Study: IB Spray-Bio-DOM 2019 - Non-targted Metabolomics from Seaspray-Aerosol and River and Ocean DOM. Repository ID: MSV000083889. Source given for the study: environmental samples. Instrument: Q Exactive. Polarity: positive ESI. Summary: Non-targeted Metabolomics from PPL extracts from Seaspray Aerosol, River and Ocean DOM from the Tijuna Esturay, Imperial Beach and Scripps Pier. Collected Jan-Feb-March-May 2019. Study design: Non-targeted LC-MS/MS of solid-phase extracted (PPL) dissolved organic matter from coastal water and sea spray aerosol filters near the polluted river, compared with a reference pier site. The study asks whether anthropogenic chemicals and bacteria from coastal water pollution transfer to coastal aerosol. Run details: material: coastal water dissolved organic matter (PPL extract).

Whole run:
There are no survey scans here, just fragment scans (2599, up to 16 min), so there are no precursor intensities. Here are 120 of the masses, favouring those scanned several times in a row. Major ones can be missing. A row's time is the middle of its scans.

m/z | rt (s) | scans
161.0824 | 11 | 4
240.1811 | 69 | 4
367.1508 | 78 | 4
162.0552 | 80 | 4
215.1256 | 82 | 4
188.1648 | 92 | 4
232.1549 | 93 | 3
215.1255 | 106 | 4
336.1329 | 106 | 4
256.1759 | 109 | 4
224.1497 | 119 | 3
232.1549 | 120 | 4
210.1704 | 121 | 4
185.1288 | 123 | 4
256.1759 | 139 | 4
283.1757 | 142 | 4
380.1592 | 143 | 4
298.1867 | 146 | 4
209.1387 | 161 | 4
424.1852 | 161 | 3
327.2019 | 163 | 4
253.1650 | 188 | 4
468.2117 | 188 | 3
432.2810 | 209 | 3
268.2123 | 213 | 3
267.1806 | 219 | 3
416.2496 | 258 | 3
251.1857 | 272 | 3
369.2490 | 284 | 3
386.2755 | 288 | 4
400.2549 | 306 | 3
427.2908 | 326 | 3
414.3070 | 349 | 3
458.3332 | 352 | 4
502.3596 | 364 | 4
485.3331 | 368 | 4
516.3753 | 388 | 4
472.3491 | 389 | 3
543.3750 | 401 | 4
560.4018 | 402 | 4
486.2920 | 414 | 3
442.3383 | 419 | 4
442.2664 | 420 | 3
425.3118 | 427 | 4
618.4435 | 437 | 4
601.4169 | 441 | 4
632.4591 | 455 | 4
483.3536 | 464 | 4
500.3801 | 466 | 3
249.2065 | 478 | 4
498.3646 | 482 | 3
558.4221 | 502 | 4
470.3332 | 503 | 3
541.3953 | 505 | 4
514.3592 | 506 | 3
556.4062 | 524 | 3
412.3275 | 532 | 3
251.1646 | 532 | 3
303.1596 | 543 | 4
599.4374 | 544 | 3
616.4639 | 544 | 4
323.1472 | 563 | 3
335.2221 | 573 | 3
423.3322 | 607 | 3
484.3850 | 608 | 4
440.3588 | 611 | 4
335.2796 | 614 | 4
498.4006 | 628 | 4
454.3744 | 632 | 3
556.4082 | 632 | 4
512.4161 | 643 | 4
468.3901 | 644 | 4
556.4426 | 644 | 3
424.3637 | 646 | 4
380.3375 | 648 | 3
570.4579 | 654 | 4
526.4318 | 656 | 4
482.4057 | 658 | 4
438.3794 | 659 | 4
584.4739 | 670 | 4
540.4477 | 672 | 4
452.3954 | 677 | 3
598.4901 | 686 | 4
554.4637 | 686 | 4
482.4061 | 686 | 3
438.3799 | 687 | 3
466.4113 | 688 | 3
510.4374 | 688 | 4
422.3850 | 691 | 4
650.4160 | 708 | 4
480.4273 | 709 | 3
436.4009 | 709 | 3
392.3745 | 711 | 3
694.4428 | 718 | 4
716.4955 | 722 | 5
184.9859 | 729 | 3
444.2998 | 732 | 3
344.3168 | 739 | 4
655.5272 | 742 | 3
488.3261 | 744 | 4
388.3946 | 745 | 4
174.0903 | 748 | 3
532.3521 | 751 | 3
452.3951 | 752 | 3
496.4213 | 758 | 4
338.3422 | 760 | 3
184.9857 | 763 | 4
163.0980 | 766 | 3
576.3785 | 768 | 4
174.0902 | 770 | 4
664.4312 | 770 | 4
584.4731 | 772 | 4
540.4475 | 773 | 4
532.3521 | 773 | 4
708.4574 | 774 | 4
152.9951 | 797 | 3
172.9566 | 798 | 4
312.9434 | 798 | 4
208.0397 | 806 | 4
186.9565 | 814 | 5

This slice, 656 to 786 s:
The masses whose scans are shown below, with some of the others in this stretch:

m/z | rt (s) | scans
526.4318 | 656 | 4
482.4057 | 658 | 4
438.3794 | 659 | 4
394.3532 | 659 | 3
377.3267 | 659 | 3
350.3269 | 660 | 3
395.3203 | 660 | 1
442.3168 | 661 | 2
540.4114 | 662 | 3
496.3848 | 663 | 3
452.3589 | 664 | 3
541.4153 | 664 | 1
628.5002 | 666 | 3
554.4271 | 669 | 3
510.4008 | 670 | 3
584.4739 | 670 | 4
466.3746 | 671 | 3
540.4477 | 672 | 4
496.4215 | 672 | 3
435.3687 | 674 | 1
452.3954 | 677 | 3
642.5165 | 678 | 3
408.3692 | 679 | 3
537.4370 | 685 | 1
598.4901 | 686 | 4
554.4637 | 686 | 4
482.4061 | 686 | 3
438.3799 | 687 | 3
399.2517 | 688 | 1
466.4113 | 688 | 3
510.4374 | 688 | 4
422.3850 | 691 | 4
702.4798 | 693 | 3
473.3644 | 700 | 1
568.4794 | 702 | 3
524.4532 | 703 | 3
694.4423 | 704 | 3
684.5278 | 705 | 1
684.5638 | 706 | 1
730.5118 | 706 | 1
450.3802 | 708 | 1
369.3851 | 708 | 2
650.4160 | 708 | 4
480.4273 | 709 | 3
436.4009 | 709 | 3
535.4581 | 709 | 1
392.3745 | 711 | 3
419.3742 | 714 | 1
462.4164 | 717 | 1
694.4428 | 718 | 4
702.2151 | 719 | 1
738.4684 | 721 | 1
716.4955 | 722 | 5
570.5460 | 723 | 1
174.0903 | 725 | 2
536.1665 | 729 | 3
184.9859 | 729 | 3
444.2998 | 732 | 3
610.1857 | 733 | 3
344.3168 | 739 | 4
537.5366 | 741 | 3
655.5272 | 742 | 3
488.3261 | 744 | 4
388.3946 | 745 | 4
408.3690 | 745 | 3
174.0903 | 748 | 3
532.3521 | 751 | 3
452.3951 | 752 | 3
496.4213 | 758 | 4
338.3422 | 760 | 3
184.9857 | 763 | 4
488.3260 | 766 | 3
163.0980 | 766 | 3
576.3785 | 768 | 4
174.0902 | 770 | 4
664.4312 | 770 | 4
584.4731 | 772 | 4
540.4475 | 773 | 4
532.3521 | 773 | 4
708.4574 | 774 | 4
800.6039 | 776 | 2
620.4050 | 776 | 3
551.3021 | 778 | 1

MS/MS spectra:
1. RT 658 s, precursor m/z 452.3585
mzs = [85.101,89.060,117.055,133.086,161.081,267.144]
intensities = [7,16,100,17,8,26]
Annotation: [M+NH4]+ of C23H46O7; a weak lead is CCCCCCCCCCCCOCCOCCOCCOCCOCC(=O)OC or something close to it. Estimated probability 0.60. Class: Carboxylic acids and derivatives.
Peak assignments:
  85.101 = C6H13+
  89.060 = C4H9O2+
  117.055 = C5H9O3+
  161.081 = C7H13O4+
  267.144 = C11H23O7+ loss of C12H27N

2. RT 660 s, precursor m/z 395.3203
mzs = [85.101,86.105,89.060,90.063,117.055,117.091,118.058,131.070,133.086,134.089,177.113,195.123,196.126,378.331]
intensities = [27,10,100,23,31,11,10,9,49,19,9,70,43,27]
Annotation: Likely formula C20H40O6 ([M+NH4]+, ion C20H44NO6+). The selected precursor is its M+1 isotope peak. Estimated probability 0.79.

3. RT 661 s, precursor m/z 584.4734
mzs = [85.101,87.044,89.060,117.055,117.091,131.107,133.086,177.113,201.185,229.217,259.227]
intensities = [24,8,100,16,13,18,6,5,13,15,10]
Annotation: [M+NH4]+ of C30H62O9; a weak lead is CCCCCCCCCCCCCCOCCOCCOCCOCCOCCOCCOCCOCCO or something close to it. Estimated probability 0.50. Class: Organooxygen compounds.
Peak assignments:
  85.101 = C6H13+
  87.044 = C4H7O2+
  89.060 = C4H9O2+
  117.055 = C5H9O3+
  117.091 = C6H13O2+
  131.107 = C7H15O2+
  177.113 = C8H17O4+
  201.185 = C12H25O2+
  229.217 = C14H29O2+
  259.227 = C15H31O3+

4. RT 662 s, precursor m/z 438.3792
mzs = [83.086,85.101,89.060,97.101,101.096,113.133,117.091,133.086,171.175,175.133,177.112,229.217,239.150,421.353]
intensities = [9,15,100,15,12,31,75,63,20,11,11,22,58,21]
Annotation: [M+NH4]+ of C23H48O6; a weak lead is 2-[2-[2-[2-(2-tridecoxyethoxy)ethoxy]ethoxy]ethoxy]ethanol, CCCCCCCCCCCCCOCCOCCOCCOCCOCCO or something close to it. Estimated probability 0.52. Class: Organooxygen compounds.
Peak assignments:
  83.086 = C6H11+
  85.101 = C6H13+
  97.101 = C7H13+
  101.096 = C6H13O+
  113.133 = C8H17+
  117.091 = C6H13O2+
  171.175 = C11H23O+
  175.133 = C9H19O3+
  229.217 = C14H29O2+
  239.150 = C10H23O6+ loss of C13H29N
  421.353 = C23H49O6+ loss of NH3
Chance of each structure for C23H48O6 [M+NH4]+:
  2-[2-[2-[2-(2-tridecoxyethoxy)ethoxy]ethoxy]ethoxy]ethanol, CCCCCCCCCCCCCOCCOCCOCCOCCOCCO 29%
  none of these 71%

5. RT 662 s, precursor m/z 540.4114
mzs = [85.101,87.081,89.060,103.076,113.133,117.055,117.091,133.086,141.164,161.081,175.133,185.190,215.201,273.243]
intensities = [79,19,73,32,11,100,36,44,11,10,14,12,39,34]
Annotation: [M+NH4]+ of C27H54O9; a weak lead is CCCCCCCCCCCCOCCOCCOCCOCCOCCOCCOCC(=O)OC or something close to it. Estimated probability 0.51.
Peak assignments:
  85.101 = C6H13+
  87.081 = C5H11O+
  89.060 = C4H9O2+
  103.076 = C5H11O2+
  113.133 = C8H17+
  117.055 = C5H9O3+
  117.091 = C6H13O2+
  141.164 = C10H21+
  161.081 = C7H13O4+
  175.133 = C9H19O3+
  185.190 = C12H25O+
  215.201 = C13H27O2+
  273.243 = C16H33O3+
Chance of each structure for C27H54O9 [M+NH4]+:
  CCCCCCCCCCCCOCCOCCOCCOCCOCCOCCOCC(=O)OC 41%
  CCCCCCCCCCOCCOCCOCCOCCOCCOCCOCCC(=O)OCC 4%
  none of these 55%

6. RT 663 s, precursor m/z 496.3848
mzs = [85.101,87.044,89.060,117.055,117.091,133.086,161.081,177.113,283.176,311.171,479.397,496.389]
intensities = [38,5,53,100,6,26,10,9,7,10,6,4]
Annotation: Likely CCCCCCCCCCCCOCCOCCOCCOCCOCCOCC(=O)OC or a close isomer (C25H50O8, [M+NH4]+). Estimated probability 0.73. Class: Carboxylic acids and derivatives.
Peak assignments:
  85.101 = C6H13+
  87.044 = C4H7O2+
  89.060 = C4H9O2+
  117.055 = C5H9O3+
  117.091 = C6H13O2+
  161.081 = C7H13O4+
  177.113 = C8H17O4+
  283.176 = C12H27O7+
  311.171 = C13H27O8+ loss of C12H27N
  496.389 = precursor

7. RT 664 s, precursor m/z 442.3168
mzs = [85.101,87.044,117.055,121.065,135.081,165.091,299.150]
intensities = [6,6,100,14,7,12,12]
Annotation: [M+NH4]+ of C24H40O6; a weak lead is CCCCCCCCCc1ccc(OCCOCCOCCOCC(=O)OC)cc1 or something close to it. Estimated probability 0.52. Class: Phenol ethers.
Peak assignments:
  85.101 = C6H13+
  87.044 = C4H7O2+
  117.055 = C5H9O3+
  121.065 = C8H9O+
  135.081 = C9H11O+
  165.091 = C10H13O2+
  299.150 = C15H23O6+ loss of C9H21N
Chance of each structure for C24H40O6 [M+NH4]+:
  CCCCCCCCCc1ccc(OCCOCCOCCOCC(=O)OC)cc1 43%
  CCCCCCC(C)(C)c1ccc(OCCOCCOCCOCC(=O)OC)cc1 (in silico) 4%
  none of these 53%

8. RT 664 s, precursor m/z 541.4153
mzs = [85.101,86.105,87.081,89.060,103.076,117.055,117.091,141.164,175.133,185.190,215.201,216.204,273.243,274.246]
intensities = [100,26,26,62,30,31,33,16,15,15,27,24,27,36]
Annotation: Likely formula C27H54O9 ([M+NH4]+, ion C27H58NO9+). The selected precursor is its M+1 isotope peak. Estimated probability 0.89.

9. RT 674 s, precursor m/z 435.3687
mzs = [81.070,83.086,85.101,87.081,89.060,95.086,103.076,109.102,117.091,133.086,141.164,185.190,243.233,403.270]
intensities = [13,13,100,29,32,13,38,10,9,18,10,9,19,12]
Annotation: Likely formula C24H50O6 ([M+H]+, ion C24H51O6+). Estimated probability 0.88. Class: Organooxygen compounds. A better scan would help confirm this.
Peak assignments:
  81.070 = C6H9+
  83.086 = C6H11+
  85.101 = C6H13+
  87.081 = C5H11O+
  95.086 = C7H11+
  103.076 = C5H11O2+
  109.102 = C8H13+
  117.091 = C6H13O2+
  141.164 = C10H21+
  185.190 = C12H25O+
  243.233 = C15H31O2+ loss of C9H20O4
Chance of each structure for C24H50O6 [M+H]+:
  CCCCCCCCCCCCOCC(C)OCC(C)OCCOCCOCCO 13%
  CCCCCCCCCCCCCCOCCOCCOCCOCCOCCO 11%
  CCCCCCCCCCOCC(C)OCC(C)OCC(C)OCC(C)OCCO (in silico) 4%
  none of these 72%

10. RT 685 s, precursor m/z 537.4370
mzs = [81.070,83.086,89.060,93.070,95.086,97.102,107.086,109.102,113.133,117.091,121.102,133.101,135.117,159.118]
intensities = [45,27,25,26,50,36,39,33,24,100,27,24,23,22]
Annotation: Best ion formula, uncertain: C29H61O8+. This ion alone may not settle the call. Estimated probability 0.89.
Peak assignments:
  81.070 = C6H9+
  83.086 = C6H11+
  93.070 = C7H9+
  95.086 = C7H11+
  97.102 = C7H13+
  107.086 = C8H11+
  109.102 = C8H13+
  113.133 = C8H17+
  117.091 = C6H13O2+
  121.102 = C9H13+
  135.117 = C10H15+
  159.118 = C12H15+

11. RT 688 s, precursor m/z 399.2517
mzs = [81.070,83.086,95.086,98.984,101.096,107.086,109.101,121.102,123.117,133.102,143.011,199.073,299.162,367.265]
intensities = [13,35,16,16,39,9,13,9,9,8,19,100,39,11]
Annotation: [M+H]+ of C18H39O7P, probably Tri(butoxyethyl)phosphate, CCCCOCCOP(=O)(OCCOCCCC)OCCOCCCC. Estimated probability 0.84. Class: Organic phosphoric acids and derivatives.
Peak assignments:
  81.070 = C6H9+
  83.086 = C6H11+
  95.086 = C7H11+
  98.984 = H4O4P+
  101.096 = C6H13O+ (*CCOCCCC)
  107.086 = C8H11+
  109.101 = C8H13+
  121.102 = C9H13+
  123.117 = C9H15+
  143.011 = C2H8O5P+
  199.073 = C6H16O5P+
  299.162 = C12H28O6P+ (*OP(=O)(OCCOCCCC)OCCOCCCC)
Chance of each structure for C18H39O7P [M+H]+:
  Tri(butoxyethyl)phosphate, CCCCOCCOP(=O)(OCCOCCCC)OCCOCCCC 84%
  none of these 16%

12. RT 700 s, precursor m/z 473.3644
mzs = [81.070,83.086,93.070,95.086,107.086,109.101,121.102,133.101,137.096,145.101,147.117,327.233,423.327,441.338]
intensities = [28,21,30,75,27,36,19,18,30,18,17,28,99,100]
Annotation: Likely formula C30H48O4 ([M+H]+, ion C30H49O4+). Estimated probability 0.84.
Peak assignments:
  81.070 = C6H9+
  83.086 = C6H11+
  93.070 = C7H9+
  95.086 = C7H11+
  107.086 = C8H11+
  109.101 = C8H13+
  121.102 = C9H13+
  137.096 = C9H13O+
  145.101 = C11H13+
  147.117 = C11H15+
  327.233 = C22H31O2+ loss of C8H18O2
  423.327 = C29H43O2+
  441.338 = C29H45O3+ loss of CH4O

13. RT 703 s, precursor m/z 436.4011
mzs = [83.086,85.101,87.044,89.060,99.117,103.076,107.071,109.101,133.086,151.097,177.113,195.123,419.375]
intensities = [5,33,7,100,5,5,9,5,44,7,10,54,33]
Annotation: Likely 2-[2-[2-(2-hexadecoxyethoxy)ethoxy]ethoxy]ethanol, CCCCCCCCCCCCCCCCOCCOCCOCCOCCO or a close isomer (C24H50O5, [M+NH4]+). Estimated probability 0.71. Class: Organooxygen compounds.
Peak assignments:
  83.086 = C6H11+
  85.101 = C6H13+
  87.044 = C4H7O2+
  99.117 = C7H15+
  103.076 = C5H11O2+
  107.071 = C4H11O3+
  109.101 = C8H13+
  151.097 = C6H15O4+
  195.123 = C8H19O5+
  419.375 = C24H51O5+ loss of NH3

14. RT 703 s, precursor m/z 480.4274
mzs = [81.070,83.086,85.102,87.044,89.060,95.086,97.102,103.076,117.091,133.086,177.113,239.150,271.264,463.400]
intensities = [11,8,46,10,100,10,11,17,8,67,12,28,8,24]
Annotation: [M+NH4]+ of C26H54O6; a weak lead is 2-[2-[2-[2-(2-hexadecoxyethoxy)ethoxy]ethoxy]ethoxy]ethanol, CCCCCCCCCCCCCCCCOCCOCCOCCOCCOCCO or something close to it. Estimated probability 0.52. Class: Organooxygen compounds.
Peak assignments:
  81.070 = C6H9+
  83.086 = C6H11+
  85.102 = C6H13+
  87.044 = C4H7O2+
  95.086 = C7H11+
  97.102 = C7H13+
  103.076 = C5H11O2+
  117.091 = C6H13O2+
  239.150 = C10H23O6+
  463.400 = C26H55O6+ loss of NH3
Chance of each structure for C26H54O6 [M+NH4]+:
  2-[2-[2-[2-(2-hexadecoxyethoxy)ethoxy]ethoxy]ethoxy]ethanol, CCCCCCCCCCCCCCCCOCCOCCOCCOCCOCCO 34%
  none of these 66%

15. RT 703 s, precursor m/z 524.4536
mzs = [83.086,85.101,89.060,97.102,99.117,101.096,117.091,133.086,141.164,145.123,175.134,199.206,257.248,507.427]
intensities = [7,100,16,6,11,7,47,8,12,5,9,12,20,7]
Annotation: Likely formula C28H58O7 ([M+NH4]+, ion C28H62NO7+). Estimated probability 0.99. Class: Organooxygen compounds.
Peak assignments:
  83.086 = C6H11+
  85.101 = C6H13+
  97.102 = C7H13+
  99.117 = C7H15+
  101.096 = C6H13O+
  117.091 = C6H13O2+
  141.164 = C10H21+
  145.123 = C8H17O2+
  175.134 = C9H19O3+
  199.206 = C13H27O+
  257.248 = C16H33O2+
  507.427 = C28H59O7+ loss of NH3
Chance of each structure for C28H58O7 [M+NH4]+:
  CCCCCCCCCCOCC(C)OCC(C)OCC(C)OCC(C)OCC(C)OCC(C)O (in silico) 11%
  CCCCCCCCCCCCCCCCOCCOCCOCCOCCOCCOCCO 5%
  CCCCCCCCCCCCCOCC(C)OCC(C)OCC(C)OCCOCCOCCO 4%
  none of these 80%

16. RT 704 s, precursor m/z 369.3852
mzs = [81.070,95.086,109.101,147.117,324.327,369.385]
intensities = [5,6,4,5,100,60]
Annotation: Likely Stearamidopropyl dimethylamine, CCCCCCCCCCCCCCCCCC(=O)NCCCN(C)C or a close isomer (C23H48N2O, [M+H]+). Estimated probability 0.73. Class: Fatty Acyls.
Peak assignments:
  81.070 = C6H9+
  95.086 = C7H11+
  109.101 = C8H13+
  147.117 = C11H15+
  324.327 = C21H42NO+ loss of C2H7N
  369.385 = precursor

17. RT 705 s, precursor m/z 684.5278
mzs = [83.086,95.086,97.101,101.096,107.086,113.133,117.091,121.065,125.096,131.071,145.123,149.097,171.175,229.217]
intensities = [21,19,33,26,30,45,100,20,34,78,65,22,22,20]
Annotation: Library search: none. No formula scored well. Fragments with one fitting formula: 171.175 C11H23O+, 149.097 C10H13O+, 145.123 C8H17O2+, 131.071 C6H11O3+, 125.096 C8H13O+, 121.065 C8H9O+, 117.091 C6H13O2+, 113.133 C8H17+, 107.086 C8H11+, 101.096 C6H13O+, 97.101 C7H13+, 95.086 C7H11+, 83.086 C6H11+.

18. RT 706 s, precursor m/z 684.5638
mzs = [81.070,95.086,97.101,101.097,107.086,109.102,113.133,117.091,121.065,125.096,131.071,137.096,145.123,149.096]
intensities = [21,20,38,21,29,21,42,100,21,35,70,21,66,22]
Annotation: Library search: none. No formula scored well. Fragments with one fitting formula: 149.096 C10H13O+, 145.123 C8H17O2+, 137.096 C9H13O+, 131.071 C6H11O3+, 125.096 C8H13O+, 121.065 C8H9O+, 117.091 C6H13O2+, 113.133 C8H17+, 109.102 C8H13+, 107.086 C8H11+, 101.097 C6H13O+, 97.101 C7H13+, 95.086 C7H11+, 81.070 C6H9+.

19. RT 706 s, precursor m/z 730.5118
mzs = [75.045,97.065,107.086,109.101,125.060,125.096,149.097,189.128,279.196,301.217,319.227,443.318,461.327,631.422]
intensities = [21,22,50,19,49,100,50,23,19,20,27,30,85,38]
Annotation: [M+NH4]+ of C39H68O11; a weak lead is CCCOC1CC2(CCC(C)(C3CCC(CC)(C4OC(C5OC(O)(CO)C(C)CC5C)CC4C)O3)O2)OC(C(C)C(OC)C(C)C(=O)O)C1C or something close to it. Estimated probability 0.50.
Peak assignments:
  75.045 = C3H7O2+
  97.065 = C6H9O+
  107.086 = C8H11+
  109.101 = C8H13+
  125.060 = C7H9O2+
  125.096 = C8H13O+
  149.097 = C10H13O+
  189.128 = C13H17O+
  279.196 = C17H27O3+
  301.217 = C20H29O2+
  319.227 = C20H31O3+
  631.422 = C37H59O8+

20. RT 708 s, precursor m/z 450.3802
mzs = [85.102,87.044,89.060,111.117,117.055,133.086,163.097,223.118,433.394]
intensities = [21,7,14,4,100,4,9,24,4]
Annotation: [M+NH4]+ of C24H48O6; a weak lead is methyl 2-[2-[2-(2-pentadecoxyethoxy)ethoxy]ethoxy]acetate, CCCCCCCCCCCCCCCOCCOCCOCCOCC(=O)OC or something close to it. A better scan would help confirm this. Estimated probability 0.65.
Peak assignments:
  85.102 = C6H13+
  87.044 = C4H7O2+
  111.117 = C8H15+
  117.055 = C5H9O3+
  163.097 = C7H15O4+
  223.118 = C9H19O6+

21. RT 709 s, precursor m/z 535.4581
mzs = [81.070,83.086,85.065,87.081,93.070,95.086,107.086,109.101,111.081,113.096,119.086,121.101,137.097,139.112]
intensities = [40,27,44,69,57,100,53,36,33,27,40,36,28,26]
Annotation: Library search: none. Candidate ion formulas, none certain: C30H63O7+ 0.69. Top candidate: [M+H]+ of C30H62O7. If C30H63O7+: fragment formulas: 139.112 C9H15O+, 137.097 C9H13O+, 121.101 C9H13+, 119.086 C9H11+, 113.096 C7H13O+, 111.081 C7H11O+, 109.101 C8H13+, 107.086 C8H11+, 95.086 C7H11+, 93.070 C7H9+, 87.081 C5H11O+, 85.065 C5H9O+, 83.086 C6H11+, 81.070 C6H9+.

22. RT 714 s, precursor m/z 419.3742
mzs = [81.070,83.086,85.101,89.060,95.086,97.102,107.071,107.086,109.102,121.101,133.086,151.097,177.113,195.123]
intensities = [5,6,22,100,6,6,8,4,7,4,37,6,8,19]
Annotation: Appears at about the same time as scan 13, and the two masses fit one molecule, C24H50O5, as [M+NH4]+ there and [M+H]+ here. Likely 2-[2-[2-(2-hexadecoxyethoxy)ethoxy]ethoxy]ethanol, CCCCCCCCCCCCCCCCOCCOCCOCCOCCO or a close isomer (C24H50O5, [M+H]+). Estimated probability 0.74. Class: Organooxygen compounds.
Peak assignments:
  81.070 = C6H9+
  83.086 = C6H11+
  85.101 = C6H13+
  95.086 = C7H11+
  97.102 = C7H13+
  107.071 = C4H11O3+
  107.086 = C8H11+
  109.102 = C8H13+
  121.101 = C9H13+
  151.097 = C6H15O4+
  195.123 = C8H19O5+

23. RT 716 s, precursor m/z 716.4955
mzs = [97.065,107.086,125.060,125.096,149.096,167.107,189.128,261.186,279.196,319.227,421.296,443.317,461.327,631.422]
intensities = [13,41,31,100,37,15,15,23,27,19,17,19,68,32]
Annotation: [M+NH4]+ of C38H66O11; a weak lead is CCC1(C2OC(C3OC(CO)(OC)C(C)CC3C)CC2C)CCC(C2(C)CCC3(CC(O)C(C)C(C(C)C(OC)C(C)C(=O)OC)O3)O2)O1 or something close to it. Estimated probability 0.52. Class: Fatty Acyls.
Peak assignments:
  97.065 = C6H9O+
  107.086 = C8H11+
  125.060 = C7H9O2+
  125.096 = C8H13O+
  149.096 = C10H13O+
  167.107 = C10H15O2+
  189.128 = C13H17O+
  261.186 = C17H25O2+
  279.196 = C17H27O3+
  319.227 = C20H31O3+
  421.296 = C25H41O5+
  631.422 = C37H59O8+
Chance of each structure for C38H66O11 [M+NH4]+:
  CCC1(C2OC(C3OC(CO)(OC)C(C)CC3C)CC2C)CCC(C2(C)CCC3(CC(O)C(C)C(C(C)C(OC)C(C)C(=O)OC)O3)O2)O1 12%
  CCOC(=O)C(C)C(OC)C(C)C1OC2(CCC(C)(C3CCC(CC)(C4OC(C5OC(O)(CO)C(C)CC5C)CC4C)O3)O2)CC(O)C1C (in silico) 3%
  none of these 85%

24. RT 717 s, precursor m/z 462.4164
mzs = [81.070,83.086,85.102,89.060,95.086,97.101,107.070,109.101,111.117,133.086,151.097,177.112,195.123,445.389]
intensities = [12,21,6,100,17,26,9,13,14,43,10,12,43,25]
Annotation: [M+NH4]+ of C26H52O5; a weak lead is 2-[2-[2-(2-octadec-9-enoxyethoxy)ethoxy]ethoxy]ethanol, CCCCCCCCC=CCCCCCCCCOCCOCCOCCOCCO or something close to it. Estimated probability 0.62. Class: Organooxygen compounds.
Peak assignments:
  81.070 = C6H9+
  83.086 = C6H11+
  85.102 = C6H13+
  95.086 = C7H11+
  97.101 = C7H13+
  107.070 = C4H11O3+
  109.101 = C8H13+
  111.117 = C8H15+
  151.097 = C6H15O4+
  195.123 = C8H19O5+
  445.389 = C26H53O5+ loss of NH3

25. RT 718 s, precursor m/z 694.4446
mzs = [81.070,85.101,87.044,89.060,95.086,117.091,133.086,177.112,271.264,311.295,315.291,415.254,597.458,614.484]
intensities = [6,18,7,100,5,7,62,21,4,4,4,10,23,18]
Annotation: [M+NH4]+ of C31H64O13S; a weak lead is CCCCCCCCCCCCCOCCOCCOCCOCCOCCOCCOCCOCCOCCOS(=O)(=O)O or something close to it. Estimated probability 0.50.
Peak assignments:
  81.070 = C6H9+
  85.101 = C6H13+
  87.044 = C4H7O2+
  89.060 = C4H9O2+
  95.086 = C7H11+
  117.091 = C6H13O2+
  177.112 = C8H17O4+
  271.264 = C17H35O2+
  311.295 = C20H39O2+
  415.254 = C18H39O10+
  597.458 = C31H65O10+ loss of H3NO3S
Chance of each structure for C31H64O13S [M+NH4]+:
  CCCCCCCCCCCCCOCCOCCOCCOCCOCCOCCOCCOCCOCCOS(=O)(=O)O 35%
  none of these 65%

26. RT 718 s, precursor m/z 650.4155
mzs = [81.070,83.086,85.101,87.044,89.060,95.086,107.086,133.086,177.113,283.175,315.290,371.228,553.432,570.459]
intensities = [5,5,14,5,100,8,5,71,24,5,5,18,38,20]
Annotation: [M+NH4]+ of C29H60O12S; a weak lead is CCCCCCCCCCCCCOCCOCCOCCOCCOCCOCCOCCOCCOS(=O)(=O)O or something close to it. Estimated probability 0.51. Class: Organic sulfuric acids and derivatives.
Peak assignments:
  81.070 = C6H9+
  83.086 = C6H11+
  85.101 = C6H13+
  87.044 = C4H7O2+
  89.060 = C4H9O2+
  95.086 = C7H11+
  107.086 = C8H11+
  177.113 = C8H17O4+
  283.175 = C12H27O7+
  315.290 = C19H39O3+
  371.228 = C16H35O9+
  553.432 = C29H61O9+ loss of H3NO3S
Chance of each structure for C29H60O12S [M+NH4]+:
  CCCCCCCCCCCCCOCCOCCOCCOCCOCCOCCOCCOCCOS(=O)(=O)O 40%
  none of these 60%

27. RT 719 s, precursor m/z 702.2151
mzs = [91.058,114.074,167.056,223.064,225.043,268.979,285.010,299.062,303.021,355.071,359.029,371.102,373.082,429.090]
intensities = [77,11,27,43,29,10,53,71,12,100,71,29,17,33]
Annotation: Likely siloxane background ion. Estimated probability 0.95.

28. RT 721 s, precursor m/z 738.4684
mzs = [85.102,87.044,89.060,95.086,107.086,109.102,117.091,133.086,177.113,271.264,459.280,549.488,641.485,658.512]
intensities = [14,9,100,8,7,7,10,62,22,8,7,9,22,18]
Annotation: Likely formula C33H68O14S ([M+NH4]+, ion C33H72NO14S+). Estimated probability 0.76.
Peak assignments:
  85.102 = C6H13+
  87.044 = C4H7O2+
  89.060 = C4H9O2+
  95.086 = C7H11+
  107.086 = C8H11+
  109.102 = C8H13+
  117.091 = C6H13O2+
  177.113 = C8H17O4+
  271.264 = C17H35O2+
  459.280 = C20H43O11+
  641.485 = C33H69O11+ loss of H3NO3S
Chance of each structure for C33H68O14S [M+NH4]+:
  CCCCCCCCCCCCCOCCOCCOCCOCCOCCOCCOCCOCCOCCOCCOS(=O)(=O)O 34%
  none of these 66%

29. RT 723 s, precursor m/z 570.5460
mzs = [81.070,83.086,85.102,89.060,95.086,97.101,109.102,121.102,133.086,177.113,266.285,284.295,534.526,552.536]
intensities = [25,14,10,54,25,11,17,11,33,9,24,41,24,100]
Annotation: Likely formula C35H71NO4 ([M+H]+, ion C35H72NO4+). Estimated probability 0.92.
Peak assignments:
  81.070 = C6H9+
  83.086 = C6H11+
  85.102 = C6H13+
  95.086 = C7H11+
  97.101 = C7H13+
  109.102 = C8H13+
  121.102 = C9H13+
  266.285 = C18H36N+
  284.295 = C18H38NO+
  534.526 = C35H68NO2+ loss of 2 H2O
  552.536 = C35H70NO3+ loss of H2O

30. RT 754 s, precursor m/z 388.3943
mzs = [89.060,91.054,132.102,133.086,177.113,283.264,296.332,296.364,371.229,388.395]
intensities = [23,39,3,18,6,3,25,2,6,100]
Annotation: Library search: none. No formula scored well. Fragments with one fitting formula: 132.102 C6H14NO2+, 91.054 C7H7+, 89.060 C4H9O2+. Often a marker: 91.054 (benzyl or tropylium), 89.060 (polyethylene glycol unit); isomers are possible.

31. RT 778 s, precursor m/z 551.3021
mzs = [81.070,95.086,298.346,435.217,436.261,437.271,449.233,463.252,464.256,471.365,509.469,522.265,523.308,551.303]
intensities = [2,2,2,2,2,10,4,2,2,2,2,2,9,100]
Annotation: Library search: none. No formula scored well. Neutral losses: CO to 523.308. Fragments with one fitting formula: 95.086 C7H11+, 81.070 C6H9+.

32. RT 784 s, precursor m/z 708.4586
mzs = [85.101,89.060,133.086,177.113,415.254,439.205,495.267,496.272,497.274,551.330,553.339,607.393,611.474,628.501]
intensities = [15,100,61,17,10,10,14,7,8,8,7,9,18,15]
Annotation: Likely formula C32H66O13S ([M+NH4]+, ion C32H70NO13S+). Estimated probability 0.82. Class: Organic sulfuric acids and derivatives.
Peak assignments:
  85.101 = C6H13+
  89.060 = C4H9O2+
  177.113 = C8H17O4+
  415.254 = C18H39O10+
  611.474 = C32H67O10+ loss of H3NO3S
Chance of each structure for C32H66O13S [M+NH4]+:
  CCCCCCCCCCCCCCOCCOCCOCCOCCOCCOCCOCCOCCOCCOS(=O)(=O)O 50%
  none of these 50%

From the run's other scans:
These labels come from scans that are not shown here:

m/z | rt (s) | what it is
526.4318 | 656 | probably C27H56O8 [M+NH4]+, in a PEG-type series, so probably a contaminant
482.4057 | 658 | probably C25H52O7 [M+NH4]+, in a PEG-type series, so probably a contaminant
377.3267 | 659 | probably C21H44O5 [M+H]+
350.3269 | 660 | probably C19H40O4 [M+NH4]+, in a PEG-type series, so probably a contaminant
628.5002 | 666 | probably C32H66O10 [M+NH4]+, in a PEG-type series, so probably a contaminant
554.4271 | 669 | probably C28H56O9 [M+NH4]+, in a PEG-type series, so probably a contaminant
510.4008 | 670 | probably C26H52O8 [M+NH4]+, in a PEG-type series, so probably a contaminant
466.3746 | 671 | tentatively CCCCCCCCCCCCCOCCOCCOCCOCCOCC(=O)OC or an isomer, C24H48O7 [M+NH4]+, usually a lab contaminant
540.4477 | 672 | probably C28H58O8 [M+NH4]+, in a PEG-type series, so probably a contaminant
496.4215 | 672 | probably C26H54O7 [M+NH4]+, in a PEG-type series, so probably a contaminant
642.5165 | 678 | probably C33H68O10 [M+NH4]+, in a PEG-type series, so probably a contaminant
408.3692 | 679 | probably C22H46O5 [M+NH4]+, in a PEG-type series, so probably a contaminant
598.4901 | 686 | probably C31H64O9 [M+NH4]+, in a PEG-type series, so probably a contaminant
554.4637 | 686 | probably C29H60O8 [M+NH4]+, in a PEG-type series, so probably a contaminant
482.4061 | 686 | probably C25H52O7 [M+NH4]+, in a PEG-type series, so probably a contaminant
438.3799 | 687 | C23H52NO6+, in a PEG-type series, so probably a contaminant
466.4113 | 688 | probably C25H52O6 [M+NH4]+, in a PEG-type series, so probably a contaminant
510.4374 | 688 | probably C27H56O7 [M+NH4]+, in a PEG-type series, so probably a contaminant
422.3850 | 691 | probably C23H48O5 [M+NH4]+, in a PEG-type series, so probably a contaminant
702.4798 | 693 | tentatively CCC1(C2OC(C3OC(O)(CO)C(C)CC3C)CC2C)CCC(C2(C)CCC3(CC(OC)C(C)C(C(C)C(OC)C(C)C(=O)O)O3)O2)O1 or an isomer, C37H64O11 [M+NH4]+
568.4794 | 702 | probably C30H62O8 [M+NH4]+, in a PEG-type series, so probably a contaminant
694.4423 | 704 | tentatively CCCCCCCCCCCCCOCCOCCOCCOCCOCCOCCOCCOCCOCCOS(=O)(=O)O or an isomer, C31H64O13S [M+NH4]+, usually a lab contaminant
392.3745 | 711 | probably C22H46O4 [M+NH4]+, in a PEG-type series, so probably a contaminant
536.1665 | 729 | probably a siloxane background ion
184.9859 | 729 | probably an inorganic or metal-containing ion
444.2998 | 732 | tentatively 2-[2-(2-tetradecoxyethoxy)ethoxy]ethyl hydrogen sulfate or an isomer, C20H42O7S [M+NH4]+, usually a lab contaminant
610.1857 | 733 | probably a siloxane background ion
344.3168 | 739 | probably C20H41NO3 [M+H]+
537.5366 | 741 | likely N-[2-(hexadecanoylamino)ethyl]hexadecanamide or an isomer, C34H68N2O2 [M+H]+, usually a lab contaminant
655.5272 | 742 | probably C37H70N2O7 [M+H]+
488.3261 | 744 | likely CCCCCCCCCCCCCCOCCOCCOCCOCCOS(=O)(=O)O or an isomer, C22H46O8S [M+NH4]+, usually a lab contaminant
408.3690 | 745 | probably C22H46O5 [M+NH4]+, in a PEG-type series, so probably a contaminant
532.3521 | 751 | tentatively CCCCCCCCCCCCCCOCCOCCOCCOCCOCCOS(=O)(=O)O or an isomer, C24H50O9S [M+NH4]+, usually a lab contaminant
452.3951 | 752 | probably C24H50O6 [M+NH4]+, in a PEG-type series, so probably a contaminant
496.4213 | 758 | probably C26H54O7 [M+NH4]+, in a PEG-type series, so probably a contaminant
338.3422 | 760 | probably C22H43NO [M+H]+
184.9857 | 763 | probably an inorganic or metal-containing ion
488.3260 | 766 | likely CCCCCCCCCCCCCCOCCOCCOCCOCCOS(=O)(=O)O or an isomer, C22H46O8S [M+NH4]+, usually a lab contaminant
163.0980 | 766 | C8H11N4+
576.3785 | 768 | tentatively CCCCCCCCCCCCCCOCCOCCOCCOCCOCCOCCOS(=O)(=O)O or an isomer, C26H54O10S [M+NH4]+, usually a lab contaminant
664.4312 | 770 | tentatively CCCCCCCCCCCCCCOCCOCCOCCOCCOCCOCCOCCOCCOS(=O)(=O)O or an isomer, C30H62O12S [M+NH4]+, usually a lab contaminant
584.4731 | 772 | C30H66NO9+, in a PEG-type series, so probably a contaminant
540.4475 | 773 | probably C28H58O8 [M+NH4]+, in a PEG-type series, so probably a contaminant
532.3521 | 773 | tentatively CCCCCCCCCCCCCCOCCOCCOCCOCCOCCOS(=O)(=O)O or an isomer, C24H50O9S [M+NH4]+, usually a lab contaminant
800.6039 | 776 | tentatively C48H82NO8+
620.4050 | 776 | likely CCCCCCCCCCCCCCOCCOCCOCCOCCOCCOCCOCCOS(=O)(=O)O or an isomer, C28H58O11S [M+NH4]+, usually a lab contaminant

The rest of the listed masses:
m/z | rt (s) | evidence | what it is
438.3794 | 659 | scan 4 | tentatively 2-[2-[2-[2-(2-tridecoxyethoxy)ethoxy]ethoxy]ethoxy]ethanol or an isomer, C23H48O6 [M+NH4]+, usually a lab contaminant
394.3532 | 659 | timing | probably [M+NH4]+ of the molecule that gives 377.3267 (C21H44O5)
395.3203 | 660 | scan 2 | perhaps an isotope peak of C20H44NO6+
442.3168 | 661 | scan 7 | tentatively CCCCCCCCCc1ccc(OCCOCCOCCOCC(=O)OC)cc1 or an isomer, C24H40O6 [M+NH4]+, usually a lab contaminant
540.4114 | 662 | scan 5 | tentatively CCCCCCCCCCCCOCCOCCOCCOCCOCCOCCOCC(=O)OC or an isomer, C27H54O9 [M+NH4]+, usually a lab contaminant
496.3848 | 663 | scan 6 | likely CCCCCCCCCCCCOCCOCCOCCOCCOCCOCC(=O)OC or an isomer, C25H50O8 [M+NH4]+, usually a lab contaminant
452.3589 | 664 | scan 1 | tentatively CCCCCCCCCCCCOCCOCCOCCOCCOCC(=O)OC or an isomer, C23H46O7 [M+NH4]+, usually a lab contaminant
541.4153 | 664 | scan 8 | perhaps an isotope peak of C27H58NO9+
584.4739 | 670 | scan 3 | tentatively CCCCCCCCCCCCCCOCCOCCOCCOCCOCCOCCOCCOCCO or an isomer, C30H62O9 [M+NH4]+, usually a lab contaminant
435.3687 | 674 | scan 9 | probably C24H50O6 [M+H]+
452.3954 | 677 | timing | probably [M+NH4]+ of the molecule that gives 435.3687 (C24H50O6)
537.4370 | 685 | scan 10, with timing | probably [M+H]+ of the molecule that gives 554.4637 (C29H60O8), in a PEG-type series, so probably a contaminant
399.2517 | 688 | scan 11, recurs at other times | likely Tri(butoxyethyl)phosphate, C18H39O7P [M+H]+, usually a lab contaminant (perhaps background, or a peak's tail)
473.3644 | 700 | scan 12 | probably C30H48O4 [M+H]+
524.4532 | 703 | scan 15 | probably C28H58O7 [M+NH4]+, in a PEG-type series, so probably a contaminant
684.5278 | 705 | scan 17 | unknown
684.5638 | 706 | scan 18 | unknown
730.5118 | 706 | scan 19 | tentatively CCCOC1CC2(CCC(C)(C3CCC(CC)(C4OC(C5OC(O)(CO)C(C)CC5C)CC4C)O3)O2)OC(C(C)C(OC)C(C)C(=O)O)C1C or an isomer, C39H68O11 [M+NH4]+
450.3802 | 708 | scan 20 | tentatively methyl 2-[2-[2-(2-pentadecoxyethoxy)ethoxy]ethoxy]acetate or an isomer, C24H48O6 [M+NH4]+, usually a lab contaminant
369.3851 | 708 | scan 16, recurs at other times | likely Stearamidopropyl dimethylamine or an isomer, C23H48N2O [M+H]+, usually a lab contaminant (perhaps background, or a peak's tail)
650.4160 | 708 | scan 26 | tentatively CCCCCCCCCCCCCOCCOCCOCCOCCOCCOCCOCCOCCOS(=O)(=O)O or an isomer, C29H60O12S [M+NH4]+, usually a lab contaminant
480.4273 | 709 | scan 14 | tentatively 2-[2-[2-[2-(2-hexadecoxyethoxy)ethoxy]ethoxy]ethoxy]ethanol or an isomer, C26H54O6 [M+NH4]+, usually a lab contaminant
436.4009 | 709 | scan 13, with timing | probably [M+NH4]+ of the molecule that gives 419.3742 (C24H50O5), usually a lab contaminant
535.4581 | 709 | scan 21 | unknown
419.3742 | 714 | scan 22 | likely 2-[2-[2-(2-hexadecoxyethoxy)ethoxy]ethoxy]ethanol or an isomer, C24H50O5 [M+H]+, usually a lab contaminant
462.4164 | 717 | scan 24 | tentatively 2-[2-[2-(2-octadec-9-enoxyethoxy)ethoxy]ethoxy]ethanol or an isomer, C26H52O5 [M+NH4]+, usually a lab contaminant
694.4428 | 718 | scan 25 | tentatively CCCCCCCCCCCCCOCCOCCOCCOCCOCCOCCOCCOCCOCCOS(=O)(=O)O or an isomer, C31H64O13S [M+NH4]+, usually a lab contaminant
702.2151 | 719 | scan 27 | probably a siloxane background ion
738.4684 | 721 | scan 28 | probably C33H68O14S [M+NH4]+
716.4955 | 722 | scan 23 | tentatively CCC1(C2OC(C3OC(CO)(OC)C(C)CC3C)CC2C)CCC(C2(C)CCC3(CC(O)C(C)C(C(C)C(OC)C(C)C(=O)OC)O3)O2)O1 or an isomer, C38H66O11 [M+NH4]+
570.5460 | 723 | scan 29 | probably C35H71NO4 [M+H]+
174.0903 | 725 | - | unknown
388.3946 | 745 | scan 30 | unknown
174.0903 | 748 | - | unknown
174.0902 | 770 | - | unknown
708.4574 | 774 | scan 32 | probably C32H66O13S [M+NH4]+, in a PEG-type series, so probably a contaminant
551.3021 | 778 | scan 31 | unknown

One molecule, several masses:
- At 659 s, 2 masses probably come from one molecule, C21H44O5: 377.3267 [M+H]+ and 394.3532 [M+NH4]+.
- At 674 s, 2 masses probably come from one molecule, C24H50O6: 435.3687 [M+H]+ and 452.3954 [M+NH4]+.
- At 686 s, 2 masses probably come from one molecule, C29H60O8, in a PEG-type series, so probably a contaminant: 554.4637 [M+NH4]+ and 537.4370 [M+H]+.
- At 714 s, 2 masses probably come from one molecule, likely 2-[2-[2-(2-hexadecoxyethoxy)ethoxy]ethoxy]ethanol or an isomer (C24H50O5), usually a lab contaminant: 419.3742 [M+H]+ and 436.4009 [M+NH4]+.